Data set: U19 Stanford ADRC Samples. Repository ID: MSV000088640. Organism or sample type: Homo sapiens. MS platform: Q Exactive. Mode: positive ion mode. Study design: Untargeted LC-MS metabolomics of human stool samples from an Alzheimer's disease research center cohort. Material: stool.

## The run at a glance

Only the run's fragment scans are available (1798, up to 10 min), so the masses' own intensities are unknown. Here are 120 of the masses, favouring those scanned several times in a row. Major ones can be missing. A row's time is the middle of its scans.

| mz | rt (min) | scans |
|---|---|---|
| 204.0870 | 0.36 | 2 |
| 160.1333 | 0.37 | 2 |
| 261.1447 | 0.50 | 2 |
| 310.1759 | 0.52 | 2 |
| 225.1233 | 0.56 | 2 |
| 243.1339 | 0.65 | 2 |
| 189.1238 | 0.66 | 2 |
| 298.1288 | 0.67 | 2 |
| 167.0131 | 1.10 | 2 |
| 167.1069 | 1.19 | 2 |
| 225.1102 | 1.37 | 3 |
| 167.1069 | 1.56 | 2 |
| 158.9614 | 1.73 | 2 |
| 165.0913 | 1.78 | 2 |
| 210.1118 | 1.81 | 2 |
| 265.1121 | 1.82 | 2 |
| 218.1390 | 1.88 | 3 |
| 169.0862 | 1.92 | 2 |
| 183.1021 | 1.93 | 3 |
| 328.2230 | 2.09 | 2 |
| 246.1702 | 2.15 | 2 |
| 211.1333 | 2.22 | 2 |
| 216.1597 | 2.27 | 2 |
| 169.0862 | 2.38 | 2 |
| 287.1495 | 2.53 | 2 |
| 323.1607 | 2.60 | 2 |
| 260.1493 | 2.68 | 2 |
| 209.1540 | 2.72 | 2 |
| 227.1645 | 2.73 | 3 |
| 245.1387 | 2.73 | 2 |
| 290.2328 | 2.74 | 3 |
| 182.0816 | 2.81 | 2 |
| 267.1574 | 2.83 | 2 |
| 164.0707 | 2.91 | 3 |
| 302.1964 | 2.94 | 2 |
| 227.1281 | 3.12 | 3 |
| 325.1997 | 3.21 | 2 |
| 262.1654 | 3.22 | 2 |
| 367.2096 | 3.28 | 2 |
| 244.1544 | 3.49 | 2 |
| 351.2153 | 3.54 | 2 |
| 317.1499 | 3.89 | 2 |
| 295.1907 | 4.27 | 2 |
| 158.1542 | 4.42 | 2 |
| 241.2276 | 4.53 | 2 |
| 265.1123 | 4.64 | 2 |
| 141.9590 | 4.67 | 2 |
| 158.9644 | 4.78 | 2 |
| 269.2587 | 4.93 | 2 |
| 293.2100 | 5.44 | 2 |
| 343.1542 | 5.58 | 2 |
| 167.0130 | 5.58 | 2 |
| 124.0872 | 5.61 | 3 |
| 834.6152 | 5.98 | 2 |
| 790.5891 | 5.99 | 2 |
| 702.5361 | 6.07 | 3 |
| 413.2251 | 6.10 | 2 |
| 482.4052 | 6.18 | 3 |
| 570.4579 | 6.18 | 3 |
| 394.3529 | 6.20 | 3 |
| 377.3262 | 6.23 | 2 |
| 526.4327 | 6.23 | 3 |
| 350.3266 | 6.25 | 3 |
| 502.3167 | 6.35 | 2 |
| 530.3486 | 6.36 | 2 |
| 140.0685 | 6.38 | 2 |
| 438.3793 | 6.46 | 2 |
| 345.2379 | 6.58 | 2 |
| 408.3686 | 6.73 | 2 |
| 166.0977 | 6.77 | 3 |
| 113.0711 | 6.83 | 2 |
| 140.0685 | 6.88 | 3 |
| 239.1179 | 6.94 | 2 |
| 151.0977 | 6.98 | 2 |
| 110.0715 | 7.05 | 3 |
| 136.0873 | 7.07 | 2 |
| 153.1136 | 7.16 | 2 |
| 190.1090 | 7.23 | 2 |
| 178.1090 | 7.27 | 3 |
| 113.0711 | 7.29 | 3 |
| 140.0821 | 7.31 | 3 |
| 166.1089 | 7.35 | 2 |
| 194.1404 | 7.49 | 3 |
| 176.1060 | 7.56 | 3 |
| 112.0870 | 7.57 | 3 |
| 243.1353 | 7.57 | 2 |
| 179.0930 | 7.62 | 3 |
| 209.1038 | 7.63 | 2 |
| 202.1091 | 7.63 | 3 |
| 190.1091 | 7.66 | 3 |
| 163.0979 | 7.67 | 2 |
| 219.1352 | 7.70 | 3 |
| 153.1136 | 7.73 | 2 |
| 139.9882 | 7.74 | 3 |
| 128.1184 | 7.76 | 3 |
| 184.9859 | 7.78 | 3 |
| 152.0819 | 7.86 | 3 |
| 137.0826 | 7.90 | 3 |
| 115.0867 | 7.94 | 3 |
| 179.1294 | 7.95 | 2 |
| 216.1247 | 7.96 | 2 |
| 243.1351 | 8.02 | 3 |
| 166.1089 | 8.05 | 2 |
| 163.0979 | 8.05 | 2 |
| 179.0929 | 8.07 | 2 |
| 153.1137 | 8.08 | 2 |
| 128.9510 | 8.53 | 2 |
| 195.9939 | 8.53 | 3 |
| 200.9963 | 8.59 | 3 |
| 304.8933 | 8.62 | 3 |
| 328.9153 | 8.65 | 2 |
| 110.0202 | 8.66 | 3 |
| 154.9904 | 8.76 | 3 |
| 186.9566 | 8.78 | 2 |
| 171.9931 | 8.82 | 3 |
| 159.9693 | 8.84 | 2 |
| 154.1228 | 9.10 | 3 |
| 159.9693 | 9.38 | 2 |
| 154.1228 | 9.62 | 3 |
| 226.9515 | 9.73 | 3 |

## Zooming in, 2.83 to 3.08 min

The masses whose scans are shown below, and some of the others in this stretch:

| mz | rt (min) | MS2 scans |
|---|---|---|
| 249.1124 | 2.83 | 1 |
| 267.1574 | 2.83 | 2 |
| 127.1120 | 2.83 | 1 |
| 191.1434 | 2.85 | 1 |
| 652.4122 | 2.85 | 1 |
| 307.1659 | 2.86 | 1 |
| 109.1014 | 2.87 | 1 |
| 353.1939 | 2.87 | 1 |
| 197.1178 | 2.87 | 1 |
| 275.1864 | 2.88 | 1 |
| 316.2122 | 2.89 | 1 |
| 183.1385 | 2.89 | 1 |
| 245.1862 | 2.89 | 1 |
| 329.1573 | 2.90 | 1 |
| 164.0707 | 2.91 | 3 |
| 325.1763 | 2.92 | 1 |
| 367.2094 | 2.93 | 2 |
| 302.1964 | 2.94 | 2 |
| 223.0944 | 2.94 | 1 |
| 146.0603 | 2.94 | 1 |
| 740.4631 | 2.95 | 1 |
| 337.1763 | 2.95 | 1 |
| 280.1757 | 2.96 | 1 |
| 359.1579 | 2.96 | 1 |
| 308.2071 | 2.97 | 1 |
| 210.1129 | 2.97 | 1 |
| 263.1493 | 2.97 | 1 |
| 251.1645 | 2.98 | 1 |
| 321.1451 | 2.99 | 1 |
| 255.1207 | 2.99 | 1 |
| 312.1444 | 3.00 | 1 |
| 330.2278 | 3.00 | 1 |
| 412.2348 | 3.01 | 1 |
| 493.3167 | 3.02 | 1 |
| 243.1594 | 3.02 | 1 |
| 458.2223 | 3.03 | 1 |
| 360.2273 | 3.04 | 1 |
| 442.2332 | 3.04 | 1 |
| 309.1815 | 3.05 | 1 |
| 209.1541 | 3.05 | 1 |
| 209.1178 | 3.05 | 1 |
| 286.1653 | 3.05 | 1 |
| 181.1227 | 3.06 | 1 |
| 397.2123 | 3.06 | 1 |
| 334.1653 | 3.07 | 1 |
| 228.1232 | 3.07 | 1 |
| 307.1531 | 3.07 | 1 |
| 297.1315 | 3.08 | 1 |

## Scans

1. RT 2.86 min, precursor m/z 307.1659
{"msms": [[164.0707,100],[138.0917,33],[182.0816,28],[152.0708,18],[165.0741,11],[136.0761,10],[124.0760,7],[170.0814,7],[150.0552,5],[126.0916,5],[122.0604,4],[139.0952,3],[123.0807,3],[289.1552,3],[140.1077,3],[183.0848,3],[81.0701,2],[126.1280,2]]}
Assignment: Composition C16H23N2O4+; not identified further. Estimated probability 0.99.
Peak assignments:
182.0816 C9H12NO3+
170.0814 C8H12NO3+
164.0707 C9H10NO2+
152.0708 C8H10NO2+
150.0552 C8H8NO2+
138.0917 C8H12NO+
136.0761 C8H10NO+
126.0916 C7H12NO+
124.0760 C7H10NO+

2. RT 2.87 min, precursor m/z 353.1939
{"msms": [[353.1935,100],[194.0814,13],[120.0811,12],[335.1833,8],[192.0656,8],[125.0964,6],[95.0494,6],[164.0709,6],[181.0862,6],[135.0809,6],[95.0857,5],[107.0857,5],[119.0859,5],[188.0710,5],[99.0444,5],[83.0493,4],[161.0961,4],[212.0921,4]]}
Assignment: Losses from the precursor: H2O to 335.1833. Small ions: 135.0809 C9H11O+, 125.0964 C8H13O+, 120.0811 C8H10N+, 119.0859 C9H11+, 107.0857 C8H11+, 99.0444 C5H7O2+, 95.0857 C7H11+, 95.0494 C6H7O+, 83.0493 C5H7O+. Often a marker: 120.0811 (phenylalanine immonium); isomers are possible.

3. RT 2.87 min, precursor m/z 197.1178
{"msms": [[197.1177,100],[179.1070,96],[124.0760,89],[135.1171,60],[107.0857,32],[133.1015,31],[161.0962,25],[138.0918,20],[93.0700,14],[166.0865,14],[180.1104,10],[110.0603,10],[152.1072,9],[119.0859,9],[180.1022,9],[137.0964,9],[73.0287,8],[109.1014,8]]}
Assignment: [M+H]+ of C11H16O3, probably Loliolide, CC1(C)CC(O)CC2(C)OC(=O)C=C12. Estimated probability 0.80. Class: Benzofurans.
Peak assignments:
197.1177 C11H17O3+ (precursor)
179.1070 C11H15O2+ loss of H2O
161.0962 C11H13O+ loss of 2 H2O
137.0964 C9H13O+ loss of C2H4O2
135.1171 C10H15+ loss of CH2O3
133.1015 C10H13+ loss of CH2O2 + H2O
119.0859 C9H11+ loss of C2H6O3
109.1014 C8H13+ loss of C3H4O3
107.0857 C8H11+ loss of C3H6O3
93.0700 C7H9+
73.0287 C3H5O2+
Candidates for C11H16O3 [M+H]+, with the chance of each:
Loliolide, CC1(C)CC(O)CC2(C)OC(=O)C=C12: 0.80
not listed: 0.20

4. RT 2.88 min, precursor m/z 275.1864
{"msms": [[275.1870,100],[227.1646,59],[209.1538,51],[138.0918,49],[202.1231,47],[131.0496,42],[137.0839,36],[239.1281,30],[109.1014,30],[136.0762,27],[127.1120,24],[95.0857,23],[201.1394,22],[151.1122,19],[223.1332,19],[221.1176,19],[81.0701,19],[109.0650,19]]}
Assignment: Small ions: 138.0918 C8H12NO+, 136.0762 C8H10NO+, 127.1120 C8H15O+, 109.1014 C8H13+, 95.0857 C7H11+, 81.0701 C6H9+. Often a marker: 136.0762 (tyrosine immonium); isomers are possible.

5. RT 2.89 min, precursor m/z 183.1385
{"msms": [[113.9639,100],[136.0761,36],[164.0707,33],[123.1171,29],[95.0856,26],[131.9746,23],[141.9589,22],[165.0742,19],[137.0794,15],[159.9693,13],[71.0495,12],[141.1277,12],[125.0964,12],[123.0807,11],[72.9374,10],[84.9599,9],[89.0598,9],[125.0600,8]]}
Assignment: C11H19O2+; most likely C11H18O2 as [M+H]+. No structure assigned. Much of the strong signal is not assigned to this ion.

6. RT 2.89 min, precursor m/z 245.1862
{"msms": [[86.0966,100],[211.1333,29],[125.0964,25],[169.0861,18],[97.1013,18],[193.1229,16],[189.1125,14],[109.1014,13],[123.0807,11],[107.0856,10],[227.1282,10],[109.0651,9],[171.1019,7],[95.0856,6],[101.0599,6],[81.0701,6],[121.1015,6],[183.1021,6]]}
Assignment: C12H25N2O3+; most likely C12H24N2O3 as [M+H]+. No structure assigned. Estimated probability 0.98. Class: Carboxylic acids and derivatives.
Peak assignments:
171.1019 C9H15O3+ loss of C3H10N2
125.0964 C8H13O+
123.0807 C8H11O+
121.1015 C9H13+
109.1014 C8H13+
109.0651 C7H9O+
107.0856 C8H11+
101.0599 C5H9O2+
97.1013 C7H13+
95.0856 C7H11+
86.0966 C5H12N+
81.0701 C6H9+
Candidates for C12H24N2O3 [M+H]+, with the chance of each:
Leucylleucine, CC(C)CC(N)C(=O)NC(CC(C)C)C(=O)O: 0.08
H-Leu-Ile-OH, CCC(C)C(NC(=O)C(N)CC(C)C)C(=O)O: 0.07
Isoleucylisoleucine, CCC(C)C(N)C(=O)NC(C(=O)O)C(C)CC: 0.04
not listed: 0.81

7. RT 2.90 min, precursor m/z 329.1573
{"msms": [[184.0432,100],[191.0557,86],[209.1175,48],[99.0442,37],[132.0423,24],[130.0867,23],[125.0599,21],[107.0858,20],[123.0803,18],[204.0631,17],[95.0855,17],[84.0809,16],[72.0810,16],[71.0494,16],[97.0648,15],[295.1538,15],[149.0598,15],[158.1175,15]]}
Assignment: Small ions: 158.1175 C8H16NO2+, 130.0867 C6H12NO2+, 125.0599 C7H9O2+, 123.0803 C8H11O+, 107.0858 C8H11+, 99.0442 C5H7O2+, 97.0648 C6H9O+, 95.0855 C7H11+, 84.0809 C5H10N+, 72.0810 C4H10N+, 71.0494 C4H7O+. Often a marker: 84.0809 (lysine or pipecolate immonium); isomers are possible.

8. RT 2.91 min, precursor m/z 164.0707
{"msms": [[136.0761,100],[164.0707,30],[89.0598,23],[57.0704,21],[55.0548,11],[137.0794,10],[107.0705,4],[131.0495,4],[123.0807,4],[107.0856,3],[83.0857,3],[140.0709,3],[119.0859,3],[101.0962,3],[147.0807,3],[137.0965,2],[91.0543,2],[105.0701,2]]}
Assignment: Composition C9H10NO2+; not identified further. Estimated probability 0.99.
Peak assignments:
164.0707 C9H10NO2+ (precursor)
136.0761 C8H10NO+ loss of CO
55.0548 C4H7+

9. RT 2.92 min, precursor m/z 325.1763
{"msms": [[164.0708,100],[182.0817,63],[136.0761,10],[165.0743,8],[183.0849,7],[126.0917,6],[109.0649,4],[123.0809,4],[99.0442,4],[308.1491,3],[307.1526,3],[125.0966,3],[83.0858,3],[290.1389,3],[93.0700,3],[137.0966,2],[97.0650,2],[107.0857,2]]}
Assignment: Ion formula probably C16H25N2O5+. Another ion of the same compound would help confirm this. Estimated probability 0.65.
Peak assignments:
182.0817 C9H12NO3+
164.0708 C9H10NO2+
136.0761 C8H10NO+
126.0917 C7H12NO+
123.0809 C8H11O+
109.0649 C7H9O+

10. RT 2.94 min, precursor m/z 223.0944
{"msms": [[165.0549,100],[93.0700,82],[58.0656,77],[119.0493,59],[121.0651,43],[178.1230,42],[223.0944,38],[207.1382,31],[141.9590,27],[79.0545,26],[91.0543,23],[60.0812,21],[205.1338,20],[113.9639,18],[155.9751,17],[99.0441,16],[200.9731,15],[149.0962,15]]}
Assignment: C10H16NaO4+; most likely C10H16O4 as [M+Na]+. No structure assigned.

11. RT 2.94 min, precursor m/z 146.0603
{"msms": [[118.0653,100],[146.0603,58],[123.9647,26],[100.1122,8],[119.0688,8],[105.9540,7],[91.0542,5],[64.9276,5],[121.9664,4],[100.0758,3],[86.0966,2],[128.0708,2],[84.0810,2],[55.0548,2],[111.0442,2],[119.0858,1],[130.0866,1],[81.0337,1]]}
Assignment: Composition C9H8NO+; not identified further. Estimated probability 1.00. Class: Indoles and derivatives.
Peak assignments:
146.0603 C9H8NO+ (precursor)
118.0653 C8H8N+ loss of CO
91.0542 C7H7+ loss of C2HNO

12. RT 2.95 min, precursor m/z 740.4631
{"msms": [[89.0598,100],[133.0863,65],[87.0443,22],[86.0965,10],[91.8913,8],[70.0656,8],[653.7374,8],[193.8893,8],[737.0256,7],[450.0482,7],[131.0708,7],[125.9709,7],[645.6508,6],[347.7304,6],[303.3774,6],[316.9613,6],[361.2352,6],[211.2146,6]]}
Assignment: Tentatively HO-PEG16-OH, OCCOCCOCCOCCOCCOCCOCCOCCOCCOCCOCCOCCOCCOCCOCCOCCO (C32H66O17, [M+NH4]+). Estimated probability 0.63.
Peak assignments:
133.0863 C6H13O3+
131.0708 C6H11O3+
89.0598 C4H9O2+
87.0443 C4H7O2+
Candidates for C32H66O17 [M+NH4]+, with the chance of each:
HO-PEG16-OH, OCCOCCOCCOCCOCCOCCOCCOCCOCCOCCOCCOCCOCCOCCOCCOCCO: 0.63
not listed: 0.37

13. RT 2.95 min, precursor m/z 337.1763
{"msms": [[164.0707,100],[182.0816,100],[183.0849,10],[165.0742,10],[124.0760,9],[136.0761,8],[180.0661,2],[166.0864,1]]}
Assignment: C17H25N2O5+; most likely C17H24N2O5 as [M+H]+. No structure assigned. This scan alone may not settle the call. Estimated probability 0.76.
Peak assignments:
182.0816 C9H12NO3+
164.0707 C9H10NO2+
136.0761 C8H10NO+
124.0760 C7H10NO+

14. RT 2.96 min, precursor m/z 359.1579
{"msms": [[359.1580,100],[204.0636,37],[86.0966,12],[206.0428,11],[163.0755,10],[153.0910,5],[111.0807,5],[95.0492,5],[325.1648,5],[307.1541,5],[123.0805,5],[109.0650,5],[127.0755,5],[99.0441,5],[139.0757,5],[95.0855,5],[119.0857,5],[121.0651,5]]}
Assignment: Elutes with scan 13, and together they fit one molecule, C17H24N2O5, as [M+H]+ there and [M+Na]+ here. The ion is then C17H24N2NaO5+.
Peak assignments:
359.1580 C17H24N2NaO5+ (precursor)
307.1541 C17H23O5+ loss of HN2Na
206.0428 C8H9NNaO4+
204.0636 C9H11NNaO3+
163.0755 C10H11O2+
153.0910 C9H13O2+
139.0757 C8H11O2+
127.0755 C7H11O2+
123.0805 C8H11O+
121.0651 C8H9O+
119.0857 C9H11+
111.0807 C7H11O+
109.0650 C7H9O+
99.0441 C5H7O2+
95.0855 C7H11+
95.0492 C6H7O+
86.0966 C5H12N+

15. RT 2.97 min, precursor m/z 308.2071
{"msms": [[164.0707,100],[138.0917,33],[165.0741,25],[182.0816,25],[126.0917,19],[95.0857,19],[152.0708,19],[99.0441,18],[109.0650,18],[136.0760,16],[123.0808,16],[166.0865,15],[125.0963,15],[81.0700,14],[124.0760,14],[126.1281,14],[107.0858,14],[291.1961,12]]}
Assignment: Ion formula probably C14H30NO6+. This scan alone may not settle the call. Estimated probability 0.76.
Peak assignments:
166.0865 C9H12NO2+
164.0707 C9H10NO2+
152.0708 C8H10NO2+
125.0963 C8H13O+
123.0808 C8H11O+
109.0650 C7H9O+
107.0858 C8H11+
99.0441 C5H7O2+
95.0857 C7H11+
81.0700 C6H9+

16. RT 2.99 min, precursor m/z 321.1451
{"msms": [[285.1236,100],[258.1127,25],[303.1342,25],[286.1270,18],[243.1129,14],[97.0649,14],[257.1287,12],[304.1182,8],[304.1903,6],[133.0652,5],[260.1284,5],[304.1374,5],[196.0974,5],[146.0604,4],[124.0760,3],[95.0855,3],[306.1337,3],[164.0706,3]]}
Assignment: C16H21N2O5+; most likely C16H20N2O5 as [M+H]+. No structure assigned. Estimated probability 0.87.
Peak assignments:
304.1182 C16H18NO5+ loss of NH3
303.1342 C16H19N2O4+ loss of H2O
285.1236 C16H17N2O3+ loss of 2 H2O
260.1284 C15H18NO3+ loss of CH3NO2
258.1127 C15H16NO3+ loss of CH5NO2
257.1287 C15H17N2O2+ loss of CH2O2 + H2O
243.1129 C14H15N2O2+ loss of C2H6O3
196.0974 C10H14NO3+
146.0604 C9H8NO+
133.0652 C9H9O+
97.0649 C6H9O+

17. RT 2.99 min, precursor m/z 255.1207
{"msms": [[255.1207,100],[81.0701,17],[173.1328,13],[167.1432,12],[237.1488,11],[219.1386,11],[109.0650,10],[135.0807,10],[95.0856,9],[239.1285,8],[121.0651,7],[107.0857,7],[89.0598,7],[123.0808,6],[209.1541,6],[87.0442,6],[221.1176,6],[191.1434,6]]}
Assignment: C11H20NaO5+; most likely C11H20O5 as [M+Na]+. No structure assigned. Estimated probability 0.74.
Peak assignments:
255.1207 C11H20NaO5+ (precursor)
135.0807 C9H11O+
123.0808 C8H11O+
121.0651 C8H9O+
109.0650 C7H9O+
107.0857 C8H11+
95.0856 C7H11+
89.0598 C4H9O2+
87.0442 C4H7O2+
81.0701 C6H9+

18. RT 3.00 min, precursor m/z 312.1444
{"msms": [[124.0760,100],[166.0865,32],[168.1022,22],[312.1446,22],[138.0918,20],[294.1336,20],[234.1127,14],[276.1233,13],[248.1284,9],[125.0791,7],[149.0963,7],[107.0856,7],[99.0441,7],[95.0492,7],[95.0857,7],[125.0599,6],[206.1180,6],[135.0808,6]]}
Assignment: C15H22NO6+; most likely C15H21NO6 as [M+H]+. No structure assigned. Estimated probability 0.72.
Peak assignments:
312.1446 C15H22NO6+ (precursor)
294.1336 C15H20NO5+ loss of H2O
276.1233 C15H18NO4+ loss of 2 H2O
248.1284 C14H18NO3+ loss of CH2O2 + H2O
234.1127 C13H16NO3+ loss of C2H6O3
206.1180 C12H16NO2+
168.1022 C9H14NO2+
166.0865 C9H12NO2+
149.0963 C10H13O+
138.0918 C8H12NO+
135.0808 C9H11O+
125.0599 C7H9O2+
124.0760 C7H10NO+
107.0856 C8H11+
99.0441 C5H7O2+
95.0857 C7H11+
95.0492 C6H7O+

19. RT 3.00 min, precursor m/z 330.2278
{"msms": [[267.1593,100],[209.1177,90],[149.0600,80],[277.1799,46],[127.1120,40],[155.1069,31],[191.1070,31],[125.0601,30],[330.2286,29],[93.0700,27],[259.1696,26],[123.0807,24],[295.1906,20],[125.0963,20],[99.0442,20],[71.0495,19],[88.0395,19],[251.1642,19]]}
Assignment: Ion formula probably C17H32NO5+. Estimated probability 0.61.
Peak assignments:
330.2286 C17H32NO5+ (precursor)
295.1906 C17H27O4+ loss of H2O + NH3
277.1799 C17H25O3+ loss of 2 H2O + NH3
267.1593 C15H23O4+
259.1696 C17H23O2+
251.1642 C15H23O3+
155.1069 C9H15O2+
149.0600 C9H9O2+
127.1120 C8H15O+
125.0963 C8H13O+
125.0601 C7H9O2+
123.0807 C8H11O+
99.0442 C5H7O2+
93.0700 C7H9+
71.0495 C4H7O+

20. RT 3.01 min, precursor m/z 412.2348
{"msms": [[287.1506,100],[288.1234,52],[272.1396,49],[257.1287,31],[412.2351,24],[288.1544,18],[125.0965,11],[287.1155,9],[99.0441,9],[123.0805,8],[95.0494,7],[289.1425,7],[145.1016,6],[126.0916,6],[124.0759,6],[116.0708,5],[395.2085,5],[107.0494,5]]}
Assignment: Ion formula probably C22H30N5O3+. Estimated probability 0.59.
Peak assignments:
412.2351 C22H30N5O3+ (precursor)
395.2085 C22H27N4O3+ loss of NH3
287.1506 C15H19N4O2+
272.1396 C15H18N3O2+
257.1287 C15H17N2O2+
145.1016 C11H13+
126.0916 C7H12NO+
125.0965 C8H13O+
124.0759 C7H10NO+
123.0805 C8H11O+
116.0708 C5H10NO2+
107.0494 C7H7O+
99.0441 C5H7O2+
95.0494 C6H7O+

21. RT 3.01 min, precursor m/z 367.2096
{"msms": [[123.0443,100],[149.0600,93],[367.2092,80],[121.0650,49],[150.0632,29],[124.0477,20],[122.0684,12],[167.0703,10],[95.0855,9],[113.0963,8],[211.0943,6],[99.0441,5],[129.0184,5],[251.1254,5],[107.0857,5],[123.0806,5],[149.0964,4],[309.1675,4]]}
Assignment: Ion formula probably C18H32NaO6+. This scan alone may not settle the call. Estimated probability 0.75.
Peak assignments:
367.2092 C18H32NaO6+ (precursor)
251.1254 C12H20NaO4+
211.0943 C9H16NaO4+
167.0703 C9H11O3+
149.0600 C9H9O2+
129.0184 C5H5O4+
123.0806 C8H11O+
123.0443 C7H7O2+
121.0650 C8H9O+
113.0963 C7H13O+
107.0857 C8H11+
99.0441 C5H7O2+
95.0855 C7H11+

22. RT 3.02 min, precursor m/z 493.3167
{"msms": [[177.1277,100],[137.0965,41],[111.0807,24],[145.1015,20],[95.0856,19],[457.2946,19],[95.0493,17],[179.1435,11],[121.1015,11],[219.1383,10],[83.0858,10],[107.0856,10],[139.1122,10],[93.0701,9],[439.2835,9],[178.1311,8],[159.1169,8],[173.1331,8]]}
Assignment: Composition C28H45O7+; not identified further. Estimated probability 0.99. Class: Steroids and steroid derivatives.
Peak assignments:
457.2946 C28H41O5+ loss of 2 H2O
439.2835 C28H39O4+ loss of 3 H2O
219.1383 C14H19O2+
179.1435 C12H19O+
177.1277 C12H17O+
173.1331 C13H17+
159.1169 C12H15+
145.1015 C11H13+
139.1122 C9H15O+
137.0965 C9H13O+
121.1015 C9H13+
111.0807 C7H11O+
107.0856 C8H11+
95.0856 C7H11+
95.0493 C6H7O+
93.0701 C7H9+
83.0858 C6H11+

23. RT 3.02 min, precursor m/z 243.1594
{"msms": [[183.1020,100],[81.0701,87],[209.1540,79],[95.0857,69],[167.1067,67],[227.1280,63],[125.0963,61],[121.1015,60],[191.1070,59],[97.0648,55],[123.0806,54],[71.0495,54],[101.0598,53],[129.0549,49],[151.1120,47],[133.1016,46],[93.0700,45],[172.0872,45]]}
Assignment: Small ions: 172.0872 C10H10N3+, 151.1120 C10H15O+, 129.0549 C6H9O3+, 125.0963 C8H13O+, 123.0806 C8H11O+, 121.1015 C9H13+, 101.0598 C5H9O2+, 97.0648 C6H9O+, 95.0857 C7H11+, 93.0700 C7H9+, 81.0701 C6H9+, 71.0495 C4H7O+.

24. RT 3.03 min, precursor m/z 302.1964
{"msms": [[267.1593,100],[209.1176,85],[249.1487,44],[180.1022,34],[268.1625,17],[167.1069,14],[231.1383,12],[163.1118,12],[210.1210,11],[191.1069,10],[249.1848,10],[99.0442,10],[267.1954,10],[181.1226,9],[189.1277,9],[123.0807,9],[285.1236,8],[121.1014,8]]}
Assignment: C15H28NO5+; most likely C15H24O5 as [M+NH4]+. No structure assigned. Estimated probability 0.97.
Peak assignments:
267.1593 C15H23O4+ loss of H2O + NH3
249.1487 C15H21O3+ loss of 2 H2O + NH3
231.1383 C15H19O2+
209.1176 C12H17O3+
191.1069 C12H15O2+
189.1277 C13H17O+
181.1226 C11H17O2+
167.1069 C10H15O2+
163.1118 C11H15O+
123.0807 C8H11O+
121.1014 C9H13+
99.0442 C5H7O2+

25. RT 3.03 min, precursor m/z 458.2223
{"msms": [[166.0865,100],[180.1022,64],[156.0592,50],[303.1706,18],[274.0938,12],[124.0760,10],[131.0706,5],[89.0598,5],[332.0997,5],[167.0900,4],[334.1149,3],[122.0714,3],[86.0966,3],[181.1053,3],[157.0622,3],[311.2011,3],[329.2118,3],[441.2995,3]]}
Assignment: Small ions: 131.0706 C6H11O3+, 124.0760 C7H10NO+.

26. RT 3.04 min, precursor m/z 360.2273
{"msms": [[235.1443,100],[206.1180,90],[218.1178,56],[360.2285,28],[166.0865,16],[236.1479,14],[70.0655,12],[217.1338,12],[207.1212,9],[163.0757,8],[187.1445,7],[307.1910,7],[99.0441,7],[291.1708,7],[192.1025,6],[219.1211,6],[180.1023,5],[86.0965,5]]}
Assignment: Ion formula probably C20H30N3O3+. Estimated probability 0.73.
Peak assignments:
360.2285 C20H30N3O3+ (precursor)
291.1708 C16H23N2O3+ loss of C4H7N
235.1443 C13H19N2O2+
218.1178 C13H16NO2+
217.1338 C13H17N2O+
206.1180 C12H16NO2+
192.1025 C11H14NO2+
187.1445 C9H19N2O2+
180.1023 C10H14NO2+
166.0865 C9H12NO2+
163.0757 C10H11O2+
99.0441 C5H7O2+
86.0965 C5H12N+
70.0655 C4H8N+

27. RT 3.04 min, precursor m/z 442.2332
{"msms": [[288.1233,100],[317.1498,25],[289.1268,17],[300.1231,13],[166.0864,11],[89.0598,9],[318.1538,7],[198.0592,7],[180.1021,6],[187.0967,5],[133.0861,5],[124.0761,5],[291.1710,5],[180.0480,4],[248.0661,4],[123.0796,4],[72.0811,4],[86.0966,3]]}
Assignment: Small ions: 133.0861 C6H13O3+, 89.0598 C4H9O2+.

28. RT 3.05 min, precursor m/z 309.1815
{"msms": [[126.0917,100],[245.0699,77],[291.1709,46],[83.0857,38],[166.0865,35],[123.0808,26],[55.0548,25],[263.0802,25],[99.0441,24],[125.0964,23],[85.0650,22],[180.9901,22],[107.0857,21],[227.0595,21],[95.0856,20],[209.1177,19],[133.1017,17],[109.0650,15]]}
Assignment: C16H25N2O4+; most likely C16H24N2O4 as [M+H]+. No structure assigned. This scan alone may not settle the call. Estimated probability 0.74.
Peak assignments:
291.1709 C16H23N2O3+ loss of H2O
209.1177 C12H17O3+
166.0865 C9H12NO2+
133.1017 C10H13+
126.0917 C7H12NO+
125.0964 C8H13O+
123.0808 C8H11O+
109.0650 C7H9O+
107.0857 C8H11+
99.0441 C5H7O2+
95.0856 C7H11+
85.0650 C5H9O+
83.0857 C6H11+
55.0548 C4H7+

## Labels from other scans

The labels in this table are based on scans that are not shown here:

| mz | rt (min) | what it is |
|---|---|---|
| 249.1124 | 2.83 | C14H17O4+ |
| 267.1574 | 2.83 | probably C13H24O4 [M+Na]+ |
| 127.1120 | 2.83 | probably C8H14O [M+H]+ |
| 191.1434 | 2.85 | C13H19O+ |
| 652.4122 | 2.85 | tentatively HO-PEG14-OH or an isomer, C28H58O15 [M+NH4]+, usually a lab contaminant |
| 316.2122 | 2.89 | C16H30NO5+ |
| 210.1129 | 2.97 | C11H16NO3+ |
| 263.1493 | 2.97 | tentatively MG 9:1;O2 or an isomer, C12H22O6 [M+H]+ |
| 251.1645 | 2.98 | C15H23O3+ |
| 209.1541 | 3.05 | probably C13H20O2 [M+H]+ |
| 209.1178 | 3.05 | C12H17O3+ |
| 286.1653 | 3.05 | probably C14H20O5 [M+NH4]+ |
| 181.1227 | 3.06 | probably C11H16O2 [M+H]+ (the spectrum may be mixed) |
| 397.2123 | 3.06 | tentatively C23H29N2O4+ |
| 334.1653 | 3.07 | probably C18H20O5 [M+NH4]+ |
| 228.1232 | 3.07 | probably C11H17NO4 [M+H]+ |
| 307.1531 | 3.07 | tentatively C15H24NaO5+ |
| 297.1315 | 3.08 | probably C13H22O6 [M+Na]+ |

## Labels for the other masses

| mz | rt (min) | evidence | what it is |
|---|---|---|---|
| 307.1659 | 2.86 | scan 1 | C16H23N2O4+ |
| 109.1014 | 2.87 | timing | probably [M+H-H2O]+ of the molecule that gives 127.1120 (C8H14O) |
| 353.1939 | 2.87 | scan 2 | unknown |
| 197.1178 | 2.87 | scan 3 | likely Loliolide, C11H16O3 [M+H]+ |
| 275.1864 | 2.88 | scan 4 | unknown |
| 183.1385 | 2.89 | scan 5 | probably C11H18O2 [M+H]+ (the spectrum may be mixed) |
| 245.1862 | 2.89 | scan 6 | probably C12H24N2O3 [M+H]+ |
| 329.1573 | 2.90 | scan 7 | unknown |
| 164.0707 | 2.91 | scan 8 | C9H10NO2+ |
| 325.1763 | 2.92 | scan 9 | tentatively C16H25N2O5+ |
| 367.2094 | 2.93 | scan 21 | tentatively C18H32NaO6+ |
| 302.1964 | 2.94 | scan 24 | probably C15H24O5 [M+NH4]+ |
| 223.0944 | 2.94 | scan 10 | probably C10H16O4 [M+Na]+ |
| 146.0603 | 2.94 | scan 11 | C9H8NO+ |
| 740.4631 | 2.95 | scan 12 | tentatively HO-PEG16-OH, C32H66O17 [M+NH4]+, usually a lab contaminant |
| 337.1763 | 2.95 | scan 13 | probably C17H24N2O5 [M+H]+ |
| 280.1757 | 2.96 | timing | probably [M+NH4]+ of the molecule that gives 263.1493 (tentatively MG 9:1;O2 or an isomer) |
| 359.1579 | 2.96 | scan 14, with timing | probably [M+Na]+ of the molecule that gives 337.1763 (C17H24N2O5) |
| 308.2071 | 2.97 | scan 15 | tentatively C14H30NO6+ |
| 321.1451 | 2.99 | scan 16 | probably C16H20N2O5 [M+H]+ |
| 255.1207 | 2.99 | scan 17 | probably C11H20O5 [M+Na]+ |
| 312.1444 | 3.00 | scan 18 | probably C15H21NO6 [M+H]+ |
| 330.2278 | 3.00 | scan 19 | tentatively C17H32NO5+ |
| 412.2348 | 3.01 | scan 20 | tentatively C22H30N5O3+ |
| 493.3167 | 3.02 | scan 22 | C28H45O7+ |
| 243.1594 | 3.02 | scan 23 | unknown |
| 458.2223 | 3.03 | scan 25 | unknown |
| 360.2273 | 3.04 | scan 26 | tentatively C20H30N3O3+ |
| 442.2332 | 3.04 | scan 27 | unknown |
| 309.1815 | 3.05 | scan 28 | probably C16H24N2O4 [M+H]+ |

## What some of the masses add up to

- At 2.83 min, 2 masses probably come from one molecule, C8H14O: 127.1120 [M+H]+ and 109.1014 [M+H-H2O]+.
- At 2.95 min, 2 masses probably come from one molecule, C17H24N2O5: 337.1763 [M+H]+ and 359.1579 [M+Na]+.
- At 2.97 min, 2 masses probably come from one molecule, tentatively MG 9:1;O2 or an isomer (C12H22O6): 263.1493 [M+H]+ and 280.1757 [M+NH4]+.